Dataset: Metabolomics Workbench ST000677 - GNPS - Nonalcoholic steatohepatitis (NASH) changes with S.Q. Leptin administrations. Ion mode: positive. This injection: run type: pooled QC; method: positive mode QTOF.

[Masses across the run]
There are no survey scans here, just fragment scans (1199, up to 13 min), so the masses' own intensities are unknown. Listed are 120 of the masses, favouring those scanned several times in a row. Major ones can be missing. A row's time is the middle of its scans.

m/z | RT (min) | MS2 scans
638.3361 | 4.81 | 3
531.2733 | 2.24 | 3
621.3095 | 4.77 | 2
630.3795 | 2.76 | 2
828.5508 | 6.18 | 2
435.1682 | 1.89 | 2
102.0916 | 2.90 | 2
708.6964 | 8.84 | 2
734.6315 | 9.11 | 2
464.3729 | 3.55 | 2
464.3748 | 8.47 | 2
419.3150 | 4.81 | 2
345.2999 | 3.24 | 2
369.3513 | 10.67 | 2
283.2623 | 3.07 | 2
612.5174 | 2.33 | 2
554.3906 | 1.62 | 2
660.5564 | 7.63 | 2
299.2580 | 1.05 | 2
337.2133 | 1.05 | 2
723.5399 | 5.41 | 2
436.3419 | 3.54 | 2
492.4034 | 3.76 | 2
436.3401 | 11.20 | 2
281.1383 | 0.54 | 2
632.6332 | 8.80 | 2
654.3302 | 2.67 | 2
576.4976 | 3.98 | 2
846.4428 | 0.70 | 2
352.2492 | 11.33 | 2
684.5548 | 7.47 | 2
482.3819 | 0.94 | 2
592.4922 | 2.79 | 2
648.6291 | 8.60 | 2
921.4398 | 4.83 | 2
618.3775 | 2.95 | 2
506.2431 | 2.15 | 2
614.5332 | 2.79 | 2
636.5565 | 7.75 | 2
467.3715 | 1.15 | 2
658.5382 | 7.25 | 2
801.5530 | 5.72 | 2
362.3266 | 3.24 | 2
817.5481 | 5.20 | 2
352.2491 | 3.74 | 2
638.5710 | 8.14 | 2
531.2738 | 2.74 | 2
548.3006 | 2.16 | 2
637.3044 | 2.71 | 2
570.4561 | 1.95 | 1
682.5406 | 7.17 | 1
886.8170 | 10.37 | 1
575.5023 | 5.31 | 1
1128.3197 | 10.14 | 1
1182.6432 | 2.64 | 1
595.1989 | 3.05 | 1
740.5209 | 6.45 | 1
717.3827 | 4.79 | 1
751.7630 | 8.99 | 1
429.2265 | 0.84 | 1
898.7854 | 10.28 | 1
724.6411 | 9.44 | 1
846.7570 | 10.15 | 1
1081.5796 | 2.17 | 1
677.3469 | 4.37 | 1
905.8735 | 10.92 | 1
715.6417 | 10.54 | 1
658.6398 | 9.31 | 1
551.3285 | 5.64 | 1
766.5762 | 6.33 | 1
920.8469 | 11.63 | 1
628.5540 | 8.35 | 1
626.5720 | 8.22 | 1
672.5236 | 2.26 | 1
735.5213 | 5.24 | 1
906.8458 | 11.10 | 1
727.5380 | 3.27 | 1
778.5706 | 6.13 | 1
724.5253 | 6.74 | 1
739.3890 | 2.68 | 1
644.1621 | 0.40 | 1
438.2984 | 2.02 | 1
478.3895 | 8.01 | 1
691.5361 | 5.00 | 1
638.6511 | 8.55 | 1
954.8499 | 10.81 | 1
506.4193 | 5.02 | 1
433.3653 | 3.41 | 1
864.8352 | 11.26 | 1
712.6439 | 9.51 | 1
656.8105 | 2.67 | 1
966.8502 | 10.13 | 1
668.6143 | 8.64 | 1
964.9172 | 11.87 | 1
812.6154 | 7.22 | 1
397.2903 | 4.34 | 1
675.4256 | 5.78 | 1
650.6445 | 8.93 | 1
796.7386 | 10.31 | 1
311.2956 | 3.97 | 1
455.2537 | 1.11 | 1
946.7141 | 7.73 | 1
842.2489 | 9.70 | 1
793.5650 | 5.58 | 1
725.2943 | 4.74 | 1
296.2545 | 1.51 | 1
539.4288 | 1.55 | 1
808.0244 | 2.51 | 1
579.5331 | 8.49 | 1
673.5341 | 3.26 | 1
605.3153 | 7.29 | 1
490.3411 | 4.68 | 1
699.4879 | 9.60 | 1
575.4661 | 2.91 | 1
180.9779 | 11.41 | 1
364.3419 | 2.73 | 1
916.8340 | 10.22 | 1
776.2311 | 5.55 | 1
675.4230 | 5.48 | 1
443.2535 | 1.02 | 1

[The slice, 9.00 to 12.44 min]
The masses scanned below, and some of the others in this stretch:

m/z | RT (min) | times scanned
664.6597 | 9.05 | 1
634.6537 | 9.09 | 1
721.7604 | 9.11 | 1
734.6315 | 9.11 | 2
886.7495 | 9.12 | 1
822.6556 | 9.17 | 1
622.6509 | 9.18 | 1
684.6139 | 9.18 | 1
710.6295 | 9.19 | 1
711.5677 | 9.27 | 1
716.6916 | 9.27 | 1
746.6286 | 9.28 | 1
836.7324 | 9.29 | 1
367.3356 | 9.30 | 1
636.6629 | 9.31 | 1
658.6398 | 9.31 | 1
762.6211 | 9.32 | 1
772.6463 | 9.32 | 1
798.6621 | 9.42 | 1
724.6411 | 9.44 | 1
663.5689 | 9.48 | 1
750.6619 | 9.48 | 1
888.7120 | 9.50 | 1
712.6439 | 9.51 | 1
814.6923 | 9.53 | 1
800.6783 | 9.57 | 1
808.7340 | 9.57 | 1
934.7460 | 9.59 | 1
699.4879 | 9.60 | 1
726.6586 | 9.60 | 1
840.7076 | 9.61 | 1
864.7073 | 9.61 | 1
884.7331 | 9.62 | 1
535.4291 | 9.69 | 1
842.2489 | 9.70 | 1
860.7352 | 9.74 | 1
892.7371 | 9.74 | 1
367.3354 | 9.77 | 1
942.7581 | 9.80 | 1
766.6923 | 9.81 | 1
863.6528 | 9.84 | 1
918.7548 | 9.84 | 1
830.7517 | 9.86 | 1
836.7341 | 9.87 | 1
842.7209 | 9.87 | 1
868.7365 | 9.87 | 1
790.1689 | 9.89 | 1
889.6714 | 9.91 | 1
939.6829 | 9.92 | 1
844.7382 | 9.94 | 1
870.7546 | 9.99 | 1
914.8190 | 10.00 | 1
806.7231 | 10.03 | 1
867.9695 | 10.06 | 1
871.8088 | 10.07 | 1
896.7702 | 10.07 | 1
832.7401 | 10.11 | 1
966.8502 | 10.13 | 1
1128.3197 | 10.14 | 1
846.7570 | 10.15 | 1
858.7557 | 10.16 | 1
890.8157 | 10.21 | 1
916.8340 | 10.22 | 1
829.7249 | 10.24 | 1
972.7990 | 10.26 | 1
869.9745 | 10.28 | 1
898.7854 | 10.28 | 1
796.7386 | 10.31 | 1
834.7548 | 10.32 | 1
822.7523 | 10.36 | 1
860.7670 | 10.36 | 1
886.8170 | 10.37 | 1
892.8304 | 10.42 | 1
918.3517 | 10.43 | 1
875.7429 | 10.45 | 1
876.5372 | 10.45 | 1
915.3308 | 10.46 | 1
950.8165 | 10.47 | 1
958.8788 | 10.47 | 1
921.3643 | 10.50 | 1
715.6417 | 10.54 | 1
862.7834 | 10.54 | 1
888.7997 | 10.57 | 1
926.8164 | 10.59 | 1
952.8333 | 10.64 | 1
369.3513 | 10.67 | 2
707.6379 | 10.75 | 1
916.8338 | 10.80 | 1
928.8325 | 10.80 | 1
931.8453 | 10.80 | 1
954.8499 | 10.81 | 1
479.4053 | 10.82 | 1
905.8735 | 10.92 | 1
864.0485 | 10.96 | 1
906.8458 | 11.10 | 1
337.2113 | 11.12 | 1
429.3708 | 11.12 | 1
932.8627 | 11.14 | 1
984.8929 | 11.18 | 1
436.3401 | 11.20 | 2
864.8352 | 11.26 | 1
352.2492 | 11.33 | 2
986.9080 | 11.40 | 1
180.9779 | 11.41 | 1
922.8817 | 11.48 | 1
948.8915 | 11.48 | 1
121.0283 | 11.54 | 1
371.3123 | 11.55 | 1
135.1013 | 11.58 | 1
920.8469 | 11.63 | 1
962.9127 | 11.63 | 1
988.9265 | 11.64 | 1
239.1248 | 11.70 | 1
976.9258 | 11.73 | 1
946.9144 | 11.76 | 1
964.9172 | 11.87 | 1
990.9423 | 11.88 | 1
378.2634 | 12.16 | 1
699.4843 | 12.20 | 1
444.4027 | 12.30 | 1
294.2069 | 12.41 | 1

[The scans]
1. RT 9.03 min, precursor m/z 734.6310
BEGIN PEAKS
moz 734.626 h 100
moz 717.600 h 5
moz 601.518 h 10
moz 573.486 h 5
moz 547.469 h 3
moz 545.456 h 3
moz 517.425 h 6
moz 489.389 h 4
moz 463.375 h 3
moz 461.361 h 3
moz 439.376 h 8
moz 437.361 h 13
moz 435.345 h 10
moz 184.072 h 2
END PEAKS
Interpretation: Fragments: 601.518 C39H69O4+, 437.361 C27H49O4+, 435.345 C27H47O4+. triacylglycerol; TG 42:3; C45H80O6; [M+NH4]+.

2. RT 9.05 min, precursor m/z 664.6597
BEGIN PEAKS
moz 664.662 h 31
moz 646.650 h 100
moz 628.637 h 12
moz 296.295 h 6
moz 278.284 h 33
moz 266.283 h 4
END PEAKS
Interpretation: Assigned ions: 646.650 C43H84NO2+, 628.637 C43H82NO+, 278.284 C19H36N+. Likely formula C43H85NO3 ([M+H]+, ion C43H86NO3+). Likely class: Sphingolipids.

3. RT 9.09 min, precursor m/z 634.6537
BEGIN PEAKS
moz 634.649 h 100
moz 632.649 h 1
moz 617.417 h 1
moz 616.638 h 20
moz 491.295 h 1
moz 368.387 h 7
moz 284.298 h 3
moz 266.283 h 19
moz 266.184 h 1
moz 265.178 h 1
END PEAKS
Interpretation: Assigned product ions: 616.638 C42H82NO+, 368.387 C24H50NO+, 266.283 C18H36N+. Ion formula C42H84NO2+; adduct and structure open.

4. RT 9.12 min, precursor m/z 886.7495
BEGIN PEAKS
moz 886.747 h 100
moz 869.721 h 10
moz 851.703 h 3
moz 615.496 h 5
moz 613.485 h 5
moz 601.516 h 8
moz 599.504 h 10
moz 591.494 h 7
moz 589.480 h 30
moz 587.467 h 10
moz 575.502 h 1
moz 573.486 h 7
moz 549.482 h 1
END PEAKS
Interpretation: Assigned ions: 869.721 C55H97O7+, 589.480 C37H65O5+, 587.467 C37H63O5+. Ion formula probably C55H100NO7+.

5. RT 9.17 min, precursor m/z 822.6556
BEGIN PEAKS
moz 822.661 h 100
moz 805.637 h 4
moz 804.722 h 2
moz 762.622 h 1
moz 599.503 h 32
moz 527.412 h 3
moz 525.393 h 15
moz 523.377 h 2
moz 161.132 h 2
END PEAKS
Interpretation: Fragments: 805.637 C52H85O6+, 599.503 C39H67O4+, 527.412 C34H55O4+, 525.393 C34H53O4+, 523.377 C34H51O4+, 161.132 C12H17+. Likely formula C52H84O6 ([M+NH4]+, ion C52H88NO6+). Likely class: Glycerolipids.

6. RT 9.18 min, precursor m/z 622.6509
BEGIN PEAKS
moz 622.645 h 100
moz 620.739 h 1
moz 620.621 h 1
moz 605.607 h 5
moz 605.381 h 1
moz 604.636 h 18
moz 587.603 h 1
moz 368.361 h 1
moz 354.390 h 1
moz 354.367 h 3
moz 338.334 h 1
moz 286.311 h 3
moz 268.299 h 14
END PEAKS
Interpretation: Fragments: 604.636 C41H82NO+, 286.311 C18H40NO+, 268.299 C18H38N+. Likely formula C41H83NO2 ([M+H]+, ion C41H84NO2+).
Chance of each structure for C41H83NO2 [M+H]+:
  CCCCCCCCCCCCCCCCCCCCCCC(=O)NC(C)C(O)CCCCCCCCCCCCCCC (in silico), p=19%
  something else, p=81%

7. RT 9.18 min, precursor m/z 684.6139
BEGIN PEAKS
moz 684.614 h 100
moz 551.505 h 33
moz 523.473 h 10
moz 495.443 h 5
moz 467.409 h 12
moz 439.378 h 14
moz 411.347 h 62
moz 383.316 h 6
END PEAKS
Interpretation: Peaks explained: 551.505 C35H67O4+, 439.378 C27H51O4+, 411.347 C25H47O4+. Level 3: TG 38:0 | C41H78O6 | [M+NH4]+.

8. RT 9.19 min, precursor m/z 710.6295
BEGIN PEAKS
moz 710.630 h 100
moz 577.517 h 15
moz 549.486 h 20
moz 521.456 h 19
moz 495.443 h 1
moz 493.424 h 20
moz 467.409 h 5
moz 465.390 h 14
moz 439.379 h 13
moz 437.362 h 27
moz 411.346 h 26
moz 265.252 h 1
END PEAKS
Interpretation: Peaks explained: 577.517 C37H69O4+, 549.486 C35H65O4+, 521.456 C33H61O4+, 493.424 C31H57O4+, 437.362 C27H49O4+, 411.346 C25H47O4+. [M+NH4]+ of TG 40:1, C43H80O6 (rule-based lipid annotation).

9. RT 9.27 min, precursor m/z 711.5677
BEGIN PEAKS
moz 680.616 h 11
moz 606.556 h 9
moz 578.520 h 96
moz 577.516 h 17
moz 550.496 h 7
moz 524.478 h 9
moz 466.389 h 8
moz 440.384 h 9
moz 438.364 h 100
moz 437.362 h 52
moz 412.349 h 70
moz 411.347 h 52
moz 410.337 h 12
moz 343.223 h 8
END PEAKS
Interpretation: Ion formula probably C47H76NaO3+. This ion alone may not settle the call.

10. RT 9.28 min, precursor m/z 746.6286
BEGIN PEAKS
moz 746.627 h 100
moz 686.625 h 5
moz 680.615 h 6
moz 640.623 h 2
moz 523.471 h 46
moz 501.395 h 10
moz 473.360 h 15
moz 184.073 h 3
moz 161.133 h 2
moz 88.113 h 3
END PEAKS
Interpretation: Fragment formulas: 680.615 C42H82NO5+, 523.471 C33H63O4+, 501.395 C32H53O4+, 473.360 C30H49O4+. Ion formula probably C46H84NO6+.

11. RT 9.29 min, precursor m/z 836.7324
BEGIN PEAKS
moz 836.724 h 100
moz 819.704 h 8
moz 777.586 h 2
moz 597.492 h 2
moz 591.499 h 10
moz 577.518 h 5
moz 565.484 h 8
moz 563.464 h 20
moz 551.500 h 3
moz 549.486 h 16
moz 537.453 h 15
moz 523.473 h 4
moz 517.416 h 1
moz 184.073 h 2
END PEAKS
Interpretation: Assigned product ions: 563.464 C35H63O5+, 549.486 C35H65O4+. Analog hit: TG 47:1 | [M+NH4]+ | delta +27.9949 | +CO. Ion C51H98NO7+, neutral C51H94O7. The formula is firmer than the structure.

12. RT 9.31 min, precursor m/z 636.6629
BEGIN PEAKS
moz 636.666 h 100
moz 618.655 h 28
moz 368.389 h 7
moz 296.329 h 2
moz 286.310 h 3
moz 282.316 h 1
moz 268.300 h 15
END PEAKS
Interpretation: Neutral losses: H2O to 618.655. Fragment formulas: 618.655 C42H84NO+, 368.389 C24H50NO+, 268.300 C18H38N+. [M+H]+ of C42H85NO2; a weak lead is N-[(2S,3R)-3-hydroxyoctadecan-2-yl]tetracosanamide, CCCCCCCCCCCCCCCCCCCCCCCC(=O)NC(C)C(O)CCCCCCCCCCCCCCC or something close to it.

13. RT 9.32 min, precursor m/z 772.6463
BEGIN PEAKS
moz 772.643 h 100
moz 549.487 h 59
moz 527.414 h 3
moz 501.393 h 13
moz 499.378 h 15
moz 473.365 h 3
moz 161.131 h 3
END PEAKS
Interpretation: Peaks explained: 549.487 C35H65O4+, 501.393 C32H53O4+, 499.378 C32H51O4+, 473.365 C30H49O4+. Ion formula probably C48H86NO6+.

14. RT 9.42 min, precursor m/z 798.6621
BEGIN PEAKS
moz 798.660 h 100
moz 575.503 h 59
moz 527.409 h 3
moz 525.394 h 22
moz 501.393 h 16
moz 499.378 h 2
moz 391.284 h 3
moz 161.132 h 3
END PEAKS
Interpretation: Peaks explained: 575.503 C37H67O4+, 525.394 C34H53O4+, 501.393 C32H53O4+, 161.132 C12H17+. Ion formula probably C50H88NO6+.

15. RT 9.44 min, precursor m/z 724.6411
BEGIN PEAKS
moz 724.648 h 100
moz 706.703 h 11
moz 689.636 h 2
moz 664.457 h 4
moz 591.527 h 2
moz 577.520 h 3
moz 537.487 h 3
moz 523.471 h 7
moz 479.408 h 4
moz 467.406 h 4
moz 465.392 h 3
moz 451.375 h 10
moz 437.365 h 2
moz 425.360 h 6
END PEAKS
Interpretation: Fragments: 577.520 C37H69O4+, 523.471 C33H63O4+, 479.408 C30H55O4+, 467.406 C29H55O4+, 451.375 C28H51O4+, 425.360 C26H49O4+. Level 3: TG 41:1 | C44H82O6 | [M+NH4]+.

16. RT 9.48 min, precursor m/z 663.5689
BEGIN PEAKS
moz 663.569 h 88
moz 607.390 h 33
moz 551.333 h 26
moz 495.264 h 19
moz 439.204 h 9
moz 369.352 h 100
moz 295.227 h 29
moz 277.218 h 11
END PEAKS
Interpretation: Assigned product ions: 369.352 C27H45+, 295.227 C18H31O3+, 277.218 C18H29O2+. Likely formula C45H74O3 ([M+H]+, ion C45H75O3+).

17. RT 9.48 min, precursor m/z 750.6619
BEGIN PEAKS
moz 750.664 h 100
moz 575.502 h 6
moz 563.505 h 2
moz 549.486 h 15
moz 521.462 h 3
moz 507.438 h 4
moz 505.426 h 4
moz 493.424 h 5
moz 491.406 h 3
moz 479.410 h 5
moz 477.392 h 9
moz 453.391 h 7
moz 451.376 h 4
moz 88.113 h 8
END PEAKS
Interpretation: Assigned product ions: 549.486 C35H65O4+, 477.392 C30H53O4+. Ion formula C46H88NO6+; adduct and structure open.

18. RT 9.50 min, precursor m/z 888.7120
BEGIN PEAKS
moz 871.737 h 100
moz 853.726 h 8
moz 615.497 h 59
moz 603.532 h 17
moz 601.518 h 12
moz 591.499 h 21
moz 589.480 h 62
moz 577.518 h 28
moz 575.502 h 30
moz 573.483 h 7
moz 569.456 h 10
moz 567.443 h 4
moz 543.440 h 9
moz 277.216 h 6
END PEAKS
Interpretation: Peaks explained: 615.497 C39H67O5+, 589.480 C37H65O5+, 575.502 C37H67O4+. Ion formula C57H94NO6+; adduct and structure open.

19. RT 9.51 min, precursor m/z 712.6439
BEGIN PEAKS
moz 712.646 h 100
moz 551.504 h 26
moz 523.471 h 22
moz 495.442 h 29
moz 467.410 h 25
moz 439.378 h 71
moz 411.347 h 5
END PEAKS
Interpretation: Assigned product ions: 495.442 C31H59O4+, 439.378 C27H51O4+. Lipid: TG 40:0 (C43H82O6, [M+NH4]+).

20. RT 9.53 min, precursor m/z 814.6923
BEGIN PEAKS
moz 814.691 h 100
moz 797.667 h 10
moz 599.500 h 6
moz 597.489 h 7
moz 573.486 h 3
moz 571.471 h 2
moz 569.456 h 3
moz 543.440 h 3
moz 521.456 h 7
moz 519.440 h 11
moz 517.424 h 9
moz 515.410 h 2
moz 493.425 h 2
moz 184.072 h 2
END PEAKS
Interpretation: Fragments: 797.667 C51H89O6+, 599.500 C39H67O4+, 597.489 C39H65O4+, 521.456 C33H61O4+, 519.440 C33H59O4+, 517.424 C33H57O4+. Level 3: TG 48:5 | C51H88O6 | [M+NH4]+.

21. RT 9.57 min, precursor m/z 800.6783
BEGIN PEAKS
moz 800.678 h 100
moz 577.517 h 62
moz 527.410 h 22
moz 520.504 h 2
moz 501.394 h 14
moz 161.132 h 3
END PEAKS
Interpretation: Fragment formulas: 577.517 C37H69O4+, 527.410 C34H55O4+, 501.394 C32H53O4+, 161.132 C12H17+. Ion formula probably C50H90NO6+.

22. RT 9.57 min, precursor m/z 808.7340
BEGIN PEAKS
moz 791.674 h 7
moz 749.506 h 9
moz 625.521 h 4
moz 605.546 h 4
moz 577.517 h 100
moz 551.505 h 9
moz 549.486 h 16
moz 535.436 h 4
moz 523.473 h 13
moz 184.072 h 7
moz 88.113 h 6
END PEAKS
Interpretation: Peaks explained: 577.517 C37H69O4+, 549.486 C35H65O4+. Likely formula C50H94O6 ([M+NH4]+, ion C50H98NO6+). Likely class: Glycerolipids.

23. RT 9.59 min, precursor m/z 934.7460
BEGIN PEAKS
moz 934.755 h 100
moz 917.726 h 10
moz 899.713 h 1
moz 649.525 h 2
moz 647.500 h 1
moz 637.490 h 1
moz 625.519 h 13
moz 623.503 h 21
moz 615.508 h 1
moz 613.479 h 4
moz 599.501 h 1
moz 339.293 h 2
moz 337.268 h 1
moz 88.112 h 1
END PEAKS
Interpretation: Fragments: 917.726 C59H97O7+, 625.519 C41H69O4+, 623.503 C41H67O4+, 613.479 C39H65O5+. Likely formula C59H96O7 ([M+NH4]+, ion C59H100NO7+). Likely class: Glycerolipids.

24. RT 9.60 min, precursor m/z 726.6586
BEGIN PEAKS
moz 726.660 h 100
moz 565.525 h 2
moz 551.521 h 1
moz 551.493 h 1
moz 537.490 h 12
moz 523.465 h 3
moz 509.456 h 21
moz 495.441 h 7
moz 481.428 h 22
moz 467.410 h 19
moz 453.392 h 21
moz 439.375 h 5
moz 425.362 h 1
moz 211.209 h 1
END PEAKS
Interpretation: Assigned ions: 509.456 C32H61O4+, 481.428 C30H57O4+, 467.410 C29H55O4+, 453.392 C28H53O4+. [M+NH4]+ of TG 41:0, C44H84O6 (rule-based lipid annotation).

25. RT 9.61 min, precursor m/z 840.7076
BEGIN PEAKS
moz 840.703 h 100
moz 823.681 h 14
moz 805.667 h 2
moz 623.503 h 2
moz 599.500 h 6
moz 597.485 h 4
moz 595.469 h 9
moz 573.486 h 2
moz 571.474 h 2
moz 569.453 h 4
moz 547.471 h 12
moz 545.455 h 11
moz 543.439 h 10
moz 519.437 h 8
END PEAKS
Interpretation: Peaks explained: 823.681 C53H91O6+, 547.471 C35H63O4+, 545.455 C35H61O4+, 543.439 C35H59O4+. [M+NH4]+ of TG 50:6, C53H90O6 (rule-based lipid annotation).

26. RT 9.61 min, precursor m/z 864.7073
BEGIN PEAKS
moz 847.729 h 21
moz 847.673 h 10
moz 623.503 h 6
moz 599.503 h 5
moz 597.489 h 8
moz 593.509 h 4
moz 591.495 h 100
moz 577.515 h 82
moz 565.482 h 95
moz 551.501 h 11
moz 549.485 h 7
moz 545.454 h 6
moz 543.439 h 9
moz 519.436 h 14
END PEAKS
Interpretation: Assigned ions: 591.495 C37H67O5+, 577.515 C37H69O4+, 565.482 C35H65O5+. Ion formula probably C55H94NO6+.

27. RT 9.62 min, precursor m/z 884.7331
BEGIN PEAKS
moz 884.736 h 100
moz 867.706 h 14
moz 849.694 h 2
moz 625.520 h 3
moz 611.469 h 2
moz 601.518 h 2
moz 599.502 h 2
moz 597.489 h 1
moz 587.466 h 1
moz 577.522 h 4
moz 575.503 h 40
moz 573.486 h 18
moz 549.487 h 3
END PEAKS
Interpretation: Neutral losses: NH3 to 867.706. Assigned product ions: 867.706 C55H95O7+, 625.520 C41H69O4+, 575.503 C37H67O4+, 573.486 C37H65O4+. Ion formula probably C55H98NO7+.

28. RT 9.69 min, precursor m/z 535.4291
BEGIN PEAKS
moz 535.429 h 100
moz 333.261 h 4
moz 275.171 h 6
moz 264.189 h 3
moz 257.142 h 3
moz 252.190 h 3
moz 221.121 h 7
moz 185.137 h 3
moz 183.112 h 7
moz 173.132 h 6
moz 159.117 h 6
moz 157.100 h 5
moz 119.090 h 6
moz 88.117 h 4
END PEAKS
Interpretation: Low-mass fragments fit 173.132 C13H17+, 159.117 C12H15+. No formula scored well. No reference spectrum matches.

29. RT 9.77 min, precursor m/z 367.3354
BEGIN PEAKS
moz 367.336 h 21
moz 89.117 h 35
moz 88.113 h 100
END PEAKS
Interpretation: Ion formula C27H43+; adduct and structure open. May be an in-source fragment. Much of the strong signal is not assigned to this ion.

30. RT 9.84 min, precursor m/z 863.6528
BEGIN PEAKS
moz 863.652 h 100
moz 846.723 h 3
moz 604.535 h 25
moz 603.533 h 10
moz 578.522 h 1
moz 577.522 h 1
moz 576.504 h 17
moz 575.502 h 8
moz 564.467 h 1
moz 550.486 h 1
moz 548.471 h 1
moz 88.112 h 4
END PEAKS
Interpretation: Ion formula probably C53H92KO6+.

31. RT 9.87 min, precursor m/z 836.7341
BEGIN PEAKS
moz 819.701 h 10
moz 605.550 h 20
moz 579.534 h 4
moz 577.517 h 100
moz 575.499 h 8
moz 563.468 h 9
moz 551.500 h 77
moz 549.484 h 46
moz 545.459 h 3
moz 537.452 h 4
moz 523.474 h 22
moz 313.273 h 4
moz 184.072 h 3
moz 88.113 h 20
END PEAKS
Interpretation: Fragments: 577.517 C37H69O4+, 551.500 C35H67O4+. Ion formula probably C51H98NO7+.

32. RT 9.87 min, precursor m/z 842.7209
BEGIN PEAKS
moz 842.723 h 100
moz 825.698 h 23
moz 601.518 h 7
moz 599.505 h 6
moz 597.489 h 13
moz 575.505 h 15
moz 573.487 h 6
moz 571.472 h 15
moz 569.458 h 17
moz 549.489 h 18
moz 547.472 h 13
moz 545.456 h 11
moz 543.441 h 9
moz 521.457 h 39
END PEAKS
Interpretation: triacylglycerol; TG 50:5; C53H92O6; [M+NH4]+.

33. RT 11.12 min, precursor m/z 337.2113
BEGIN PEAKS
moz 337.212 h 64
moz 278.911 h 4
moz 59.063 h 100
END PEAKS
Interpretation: Ion formula probably C18H29N2O4+. Much of the strong signal is not assigned to this ion.

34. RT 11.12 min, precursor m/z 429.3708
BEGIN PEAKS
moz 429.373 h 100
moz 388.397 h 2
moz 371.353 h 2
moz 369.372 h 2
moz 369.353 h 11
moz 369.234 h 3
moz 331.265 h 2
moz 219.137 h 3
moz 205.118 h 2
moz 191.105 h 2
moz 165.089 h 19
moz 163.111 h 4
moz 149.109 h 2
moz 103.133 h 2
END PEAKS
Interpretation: Fragments: 369.353 C27H45+, 219.137 C14H19O2+, 191.105 C12H15O2+, 163.111 C11H15O+. Ion formula probably C29H49O2+.

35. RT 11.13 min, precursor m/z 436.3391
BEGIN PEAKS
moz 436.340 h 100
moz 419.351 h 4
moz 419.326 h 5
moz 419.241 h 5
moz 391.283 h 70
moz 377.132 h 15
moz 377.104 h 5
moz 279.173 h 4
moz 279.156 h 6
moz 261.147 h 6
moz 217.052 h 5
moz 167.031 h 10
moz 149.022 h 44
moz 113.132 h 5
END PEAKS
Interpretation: Neutral losses: C2H7N to 391.283. Low-mass fragments fit 113.132 C8H17+. No formula scored well. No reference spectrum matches.

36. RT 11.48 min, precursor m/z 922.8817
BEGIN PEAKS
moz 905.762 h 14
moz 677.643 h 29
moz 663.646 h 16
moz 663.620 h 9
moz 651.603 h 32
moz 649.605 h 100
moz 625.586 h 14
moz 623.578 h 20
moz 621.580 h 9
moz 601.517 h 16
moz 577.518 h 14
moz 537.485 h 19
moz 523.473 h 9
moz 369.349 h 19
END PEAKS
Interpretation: Fragments: 677.643 C44H85O4+, 369.349 C27H45+. Lipid: TG 55:0 (C58H112O6, [M+NH4]+).

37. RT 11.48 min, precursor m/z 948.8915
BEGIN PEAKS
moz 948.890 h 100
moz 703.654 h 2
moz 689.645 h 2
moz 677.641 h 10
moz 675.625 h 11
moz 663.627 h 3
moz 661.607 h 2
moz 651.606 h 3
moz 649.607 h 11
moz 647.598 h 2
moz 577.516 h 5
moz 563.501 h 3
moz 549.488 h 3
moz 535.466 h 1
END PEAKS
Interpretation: Fragments: 677.641 C44H85O4+, 675.625 C44H83O4+, 663.627 C43H83O4+, 577.516 C37H69O4+, 563.501 C36H67O4+, 549.488 C35H65O4+. Level 3: TG 57:1 | C60H114O6 | [M+NH4]+.

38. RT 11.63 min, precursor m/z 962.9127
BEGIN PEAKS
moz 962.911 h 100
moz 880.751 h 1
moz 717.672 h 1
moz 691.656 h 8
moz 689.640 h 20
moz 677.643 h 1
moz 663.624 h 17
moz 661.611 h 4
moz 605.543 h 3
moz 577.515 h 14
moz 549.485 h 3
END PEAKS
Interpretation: Peaks explained: 689.640 C45H85O4+, 663.624 C43H83O4+, 577.515 C37H69O4+. triacylglycerol; TG 58:1; C61H116O6; [M+NH4]+.

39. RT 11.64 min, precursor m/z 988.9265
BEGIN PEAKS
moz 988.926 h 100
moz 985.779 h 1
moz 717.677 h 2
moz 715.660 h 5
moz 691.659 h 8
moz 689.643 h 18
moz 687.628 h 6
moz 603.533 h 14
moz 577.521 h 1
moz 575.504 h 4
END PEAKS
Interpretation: Assigned ions: 689.643 C45H85O4+, 603.533 C39H71O4+. Lipid: TG 60:2 (C63H118O6, [M+NH4]+).

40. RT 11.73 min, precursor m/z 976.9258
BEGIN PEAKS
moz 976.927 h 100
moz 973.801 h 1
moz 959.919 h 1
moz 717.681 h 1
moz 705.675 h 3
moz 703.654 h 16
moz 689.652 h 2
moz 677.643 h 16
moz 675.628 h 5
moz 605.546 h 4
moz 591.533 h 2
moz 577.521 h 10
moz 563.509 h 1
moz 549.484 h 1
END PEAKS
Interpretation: [M+NH4]+ of TG 59:1, C62H118O6 (rule-based lipid annotation).

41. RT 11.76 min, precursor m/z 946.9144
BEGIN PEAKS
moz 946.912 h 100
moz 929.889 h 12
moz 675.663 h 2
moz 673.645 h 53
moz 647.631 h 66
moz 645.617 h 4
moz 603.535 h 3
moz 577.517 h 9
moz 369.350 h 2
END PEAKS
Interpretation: Fragments: 929.889 C61H117O5+, 673.645 C45H85O3+, 647.631 C43H83O3+, 645.617 C43H81O3+, 577.517 C37H69O4+. Ion formula probably C61H120NO5+.

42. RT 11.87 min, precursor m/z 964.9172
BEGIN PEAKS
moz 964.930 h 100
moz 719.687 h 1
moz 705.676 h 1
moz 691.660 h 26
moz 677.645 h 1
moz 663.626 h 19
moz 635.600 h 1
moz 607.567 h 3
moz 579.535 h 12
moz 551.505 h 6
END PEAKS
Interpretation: Fragment formulas: 691.660 C45H87O4+, 663.626 C43H83O4+, 579.535 C37H71O4+. Ion formula probably C61H122NO6+.

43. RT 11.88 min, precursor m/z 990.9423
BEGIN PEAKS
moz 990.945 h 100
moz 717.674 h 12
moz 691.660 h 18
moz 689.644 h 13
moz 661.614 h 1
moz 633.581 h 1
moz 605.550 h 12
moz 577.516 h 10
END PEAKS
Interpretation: Assigned ions: 717.674 C47H89O4+, 691.660 C45H87O4+, 689.644 C45H85O4+, 605.550 C39H73O4+. [M+NH4]+ of TG 60:1, C63H120O6 (rule-based lipid annotation).

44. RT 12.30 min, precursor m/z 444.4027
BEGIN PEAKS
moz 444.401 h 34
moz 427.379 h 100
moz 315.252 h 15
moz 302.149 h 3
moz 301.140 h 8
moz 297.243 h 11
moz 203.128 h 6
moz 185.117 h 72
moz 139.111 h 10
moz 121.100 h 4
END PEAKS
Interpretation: Fragments: 427.379 C26H51O4+, 315.252 C18H35O4+, 203.128 C10H19O4+, 185.117 C10H17O3+, 139.111 C9H15O+. Likely formula C26H50O4 ([M+NH4]+, ion C26H54NO4+).

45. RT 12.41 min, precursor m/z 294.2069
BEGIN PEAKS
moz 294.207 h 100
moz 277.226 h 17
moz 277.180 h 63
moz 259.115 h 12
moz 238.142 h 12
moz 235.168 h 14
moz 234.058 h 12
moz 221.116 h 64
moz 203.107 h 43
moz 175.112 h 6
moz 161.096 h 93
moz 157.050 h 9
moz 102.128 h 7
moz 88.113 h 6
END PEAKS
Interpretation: Fragments: 277.180 C17H25O3+, 235.168 C15H23O2+, 221.116 C13H17O3+, 161.096 C11H13O+. Ion formula C17H28NO3+; adduct and structure open.

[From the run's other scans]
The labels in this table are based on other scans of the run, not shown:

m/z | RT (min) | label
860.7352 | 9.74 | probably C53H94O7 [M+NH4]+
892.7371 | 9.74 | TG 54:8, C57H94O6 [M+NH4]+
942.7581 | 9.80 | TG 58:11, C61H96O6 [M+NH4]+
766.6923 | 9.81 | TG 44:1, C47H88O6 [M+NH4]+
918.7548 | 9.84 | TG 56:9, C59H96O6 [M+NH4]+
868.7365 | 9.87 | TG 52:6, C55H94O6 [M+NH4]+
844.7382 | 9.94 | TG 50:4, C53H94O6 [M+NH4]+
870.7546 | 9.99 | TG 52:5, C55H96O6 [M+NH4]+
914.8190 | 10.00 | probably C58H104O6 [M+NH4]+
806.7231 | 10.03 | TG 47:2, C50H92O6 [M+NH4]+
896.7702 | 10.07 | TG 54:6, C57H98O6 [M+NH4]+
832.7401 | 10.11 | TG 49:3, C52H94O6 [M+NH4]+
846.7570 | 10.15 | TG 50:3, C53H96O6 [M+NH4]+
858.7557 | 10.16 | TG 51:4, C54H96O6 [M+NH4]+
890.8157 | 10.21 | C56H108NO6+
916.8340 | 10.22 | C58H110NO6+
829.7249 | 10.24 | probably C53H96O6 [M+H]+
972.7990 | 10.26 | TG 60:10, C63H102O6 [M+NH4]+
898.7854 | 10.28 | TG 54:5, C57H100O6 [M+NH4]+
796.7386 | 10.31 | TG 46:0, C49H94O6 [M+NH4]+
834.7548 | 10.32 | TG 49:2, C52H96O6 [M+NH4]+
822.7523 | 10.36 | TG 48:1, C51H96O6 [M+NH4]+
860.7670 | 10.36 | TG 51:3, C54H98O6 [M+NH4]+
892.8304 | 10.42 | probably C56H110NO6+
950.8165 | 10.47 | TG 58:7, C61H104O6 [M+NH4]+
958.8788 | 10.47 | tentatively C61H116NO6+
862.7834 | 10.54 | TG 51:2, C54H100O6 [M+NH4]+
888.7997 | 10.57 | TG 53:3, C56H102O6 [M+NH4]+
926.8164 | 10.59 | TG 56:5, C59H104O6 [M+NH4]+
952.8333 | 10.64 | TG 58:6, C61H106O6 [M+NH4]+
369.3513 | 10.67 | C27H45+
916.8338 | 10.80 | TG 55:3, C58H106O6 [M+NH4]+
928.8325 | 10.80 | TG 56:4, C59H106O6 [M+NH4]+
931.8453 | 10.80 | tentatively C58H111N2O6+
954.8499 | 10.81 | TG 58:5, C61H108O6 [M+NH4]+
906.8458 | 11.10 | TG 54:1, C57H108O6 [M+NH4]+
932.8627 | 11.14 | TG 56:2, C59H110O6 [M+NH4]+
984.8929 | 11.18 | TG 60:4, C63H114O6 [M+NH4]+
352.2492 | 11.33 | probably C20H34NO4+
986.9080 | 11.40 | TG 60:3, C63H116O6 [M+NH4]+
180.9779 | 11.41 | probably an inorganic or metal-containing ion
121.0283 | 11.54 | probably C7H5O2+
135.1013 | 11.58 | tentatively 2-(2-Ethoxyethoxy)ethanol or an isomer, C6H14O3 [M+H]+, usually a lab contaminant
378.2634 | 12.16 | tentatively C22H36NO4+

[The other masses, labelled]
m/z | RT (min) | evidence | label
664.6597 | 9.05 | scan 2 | probably C43H85NO3 [M+H]+
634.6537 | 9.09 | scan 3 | C42H84NO2+
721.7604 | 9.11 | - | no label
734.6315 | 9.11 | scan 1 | TG 42:3, C45H80O6 [M+NH4]+
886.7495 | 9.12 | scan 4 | tentatively C55H100NO7+
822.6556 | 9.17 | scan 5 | probably C52H84O6 [M+NH4]+
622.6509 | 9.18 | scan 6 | probably C41H83NO2 [M+H]+
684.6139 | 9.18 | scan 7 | TG 38:0, C41H78O6 [M+NH4]+
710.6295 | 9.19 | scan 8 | TG 40:1, C43H80O6 [M+NH4]+
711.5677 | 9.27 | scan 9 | tentatively C47H76NaO3+
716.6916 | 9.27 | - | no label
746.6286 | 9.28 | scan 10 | tentatively C46H84NO6+
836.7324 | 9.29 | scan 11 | probably C51H94O7 [M+NH4]+
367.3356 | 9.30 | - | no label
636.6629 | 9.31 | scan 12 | tentatively N-[(2S,3R)-3-hydroxyoctadecan-2-yl]tetracosanamide or an isomer, C42H85NO2 [M+H]+
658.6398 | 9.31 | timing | probably [M+Na]+ of the molecule that gives 636.6629 (C42H85NO2)
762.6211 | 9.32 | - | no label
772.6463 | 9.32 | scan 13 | tentatively C48H86NO6+
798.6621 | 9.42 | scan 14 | tentatively C50H88NO6+
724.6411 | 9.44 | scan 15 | TG 41:1, C44H82O6 [M+NH4]+
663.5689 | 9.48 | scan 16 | probably C45H74O3 [M+H]+
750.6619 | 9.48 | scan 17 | C46H88NO6+
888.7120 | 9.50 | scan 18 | C57H94NO6+
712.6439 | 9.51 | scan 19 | TG 40:0, C43H82O6 [M+NH4]+
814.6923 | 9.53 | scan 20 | TG 48:5, C51H88O6 [M+NH4]+
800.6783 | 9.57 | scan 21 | tentatively C50H90NO6+
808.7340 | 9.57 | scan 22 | probably C50H94O6 [M+NH4]+
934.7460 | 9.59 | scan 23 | probably C59H96O7 [M+NH4]+
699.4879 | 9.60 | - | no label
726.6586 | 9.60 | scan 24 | TG 41:0, C44H84O6 [M+NH4]+
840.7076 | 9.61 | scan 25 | TG 50:6, C53H90O6 [M+NH4]+
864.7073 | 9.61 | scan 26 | tentatively C55H94NO6+
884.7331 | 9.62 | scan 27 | tentatively C55H98NO7+
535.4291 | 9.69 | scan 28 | no label
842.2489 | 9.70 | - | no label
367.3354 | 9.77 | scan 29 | probably C27H43+ (the spectrum may be mixed)
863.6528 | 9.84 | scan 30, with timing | probably [M+K]+ of the molecule that gives 842.7209 (TG 50:5)
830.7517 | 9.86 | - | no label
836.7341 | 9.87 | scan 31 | tentatively C51H98NO7+
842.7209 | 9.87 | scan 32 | TG 50:5, C53H92O6 [M+NH4]+
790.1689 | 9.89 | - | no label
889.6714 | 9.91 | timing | probably [M+K]+ of the molecule that gives 868.7365 (TG 52:6)
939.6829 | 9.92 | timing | probably [M+K]+ of the molecule that gives 918.7548 (TG 56:9)
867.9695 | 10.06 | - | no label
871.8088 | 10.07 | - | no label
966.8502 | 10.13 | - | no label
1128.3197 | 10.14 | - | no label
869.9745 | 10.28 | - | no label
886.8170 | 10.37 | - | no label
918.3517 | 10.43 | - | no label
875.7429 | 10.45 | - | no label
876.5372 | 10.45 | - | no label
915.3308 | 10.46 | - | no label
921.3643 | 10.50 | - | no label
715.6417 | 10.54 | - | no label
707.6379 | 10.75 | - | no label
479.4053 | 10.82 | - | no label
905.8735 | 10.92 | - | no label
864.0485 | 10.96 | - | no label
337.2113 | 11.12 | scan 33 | tentatively C18H29N2O4+ (the spectrum may be mixed)
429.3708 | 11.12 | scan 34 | tentatively C29H49O2+
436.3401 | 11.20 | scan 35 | no label
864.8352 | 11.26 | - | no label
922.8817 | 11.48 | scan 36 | TG 55:0, C58H112O6 [M+NH4]+
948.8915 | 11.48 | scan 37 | TG 57:1, C60H114O6 [M+NH4]+
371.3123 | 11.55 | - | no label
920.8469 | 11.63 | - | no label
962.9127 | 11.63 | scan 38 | TG 58:1, C61H116O6 [M+NH4]+
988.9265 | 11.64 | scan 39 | TG 60:2, C63H118O6 [M+NH4]+
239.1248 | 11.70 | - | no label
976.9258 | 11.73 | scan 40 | TG 59:1, C62H118O6 [M+NH4]+
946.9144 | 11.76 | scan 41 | tentatively C61H120NO5+
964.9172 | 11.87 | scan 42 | tentatively C61H122NO6+
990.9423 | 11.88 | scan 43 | TG 60:1, C63H120O6 [M+NH4]+
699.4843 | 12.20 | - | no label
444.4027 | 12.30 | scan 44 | probably C26H50O4 [M+NH4]+
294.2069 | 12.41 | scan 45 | C17H28NO3+

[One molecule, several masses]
- At 9.31 min, 2 masses probably come from one molecule, tentatively N-[(2S,3R)-3-hydroxyoctadecan-2-yl]tetracosanamide or an isomer (C42H85NO2): 636.6629 [M+H]+ and 658.6398 [M+Na]+.
- At 9.84 min, 2 masses probably come from one molecule, TG 56:9 (C59H96O6): 918.7548 [M+NH4]+ and 939.6829 [M+K]+.
- At 9.87 min, 2 masses probably come from one molecule, TG 50:5 (C53H92O6): 842.7209 [M+NH4]+ and 863.6528 [M+K]+.
- At 9.87 min, 2 masses probably come from one molecule, TG 52:6 (C55H94O6): 868.7365 [M+NH4]+ and 889.6714 [M+K]+.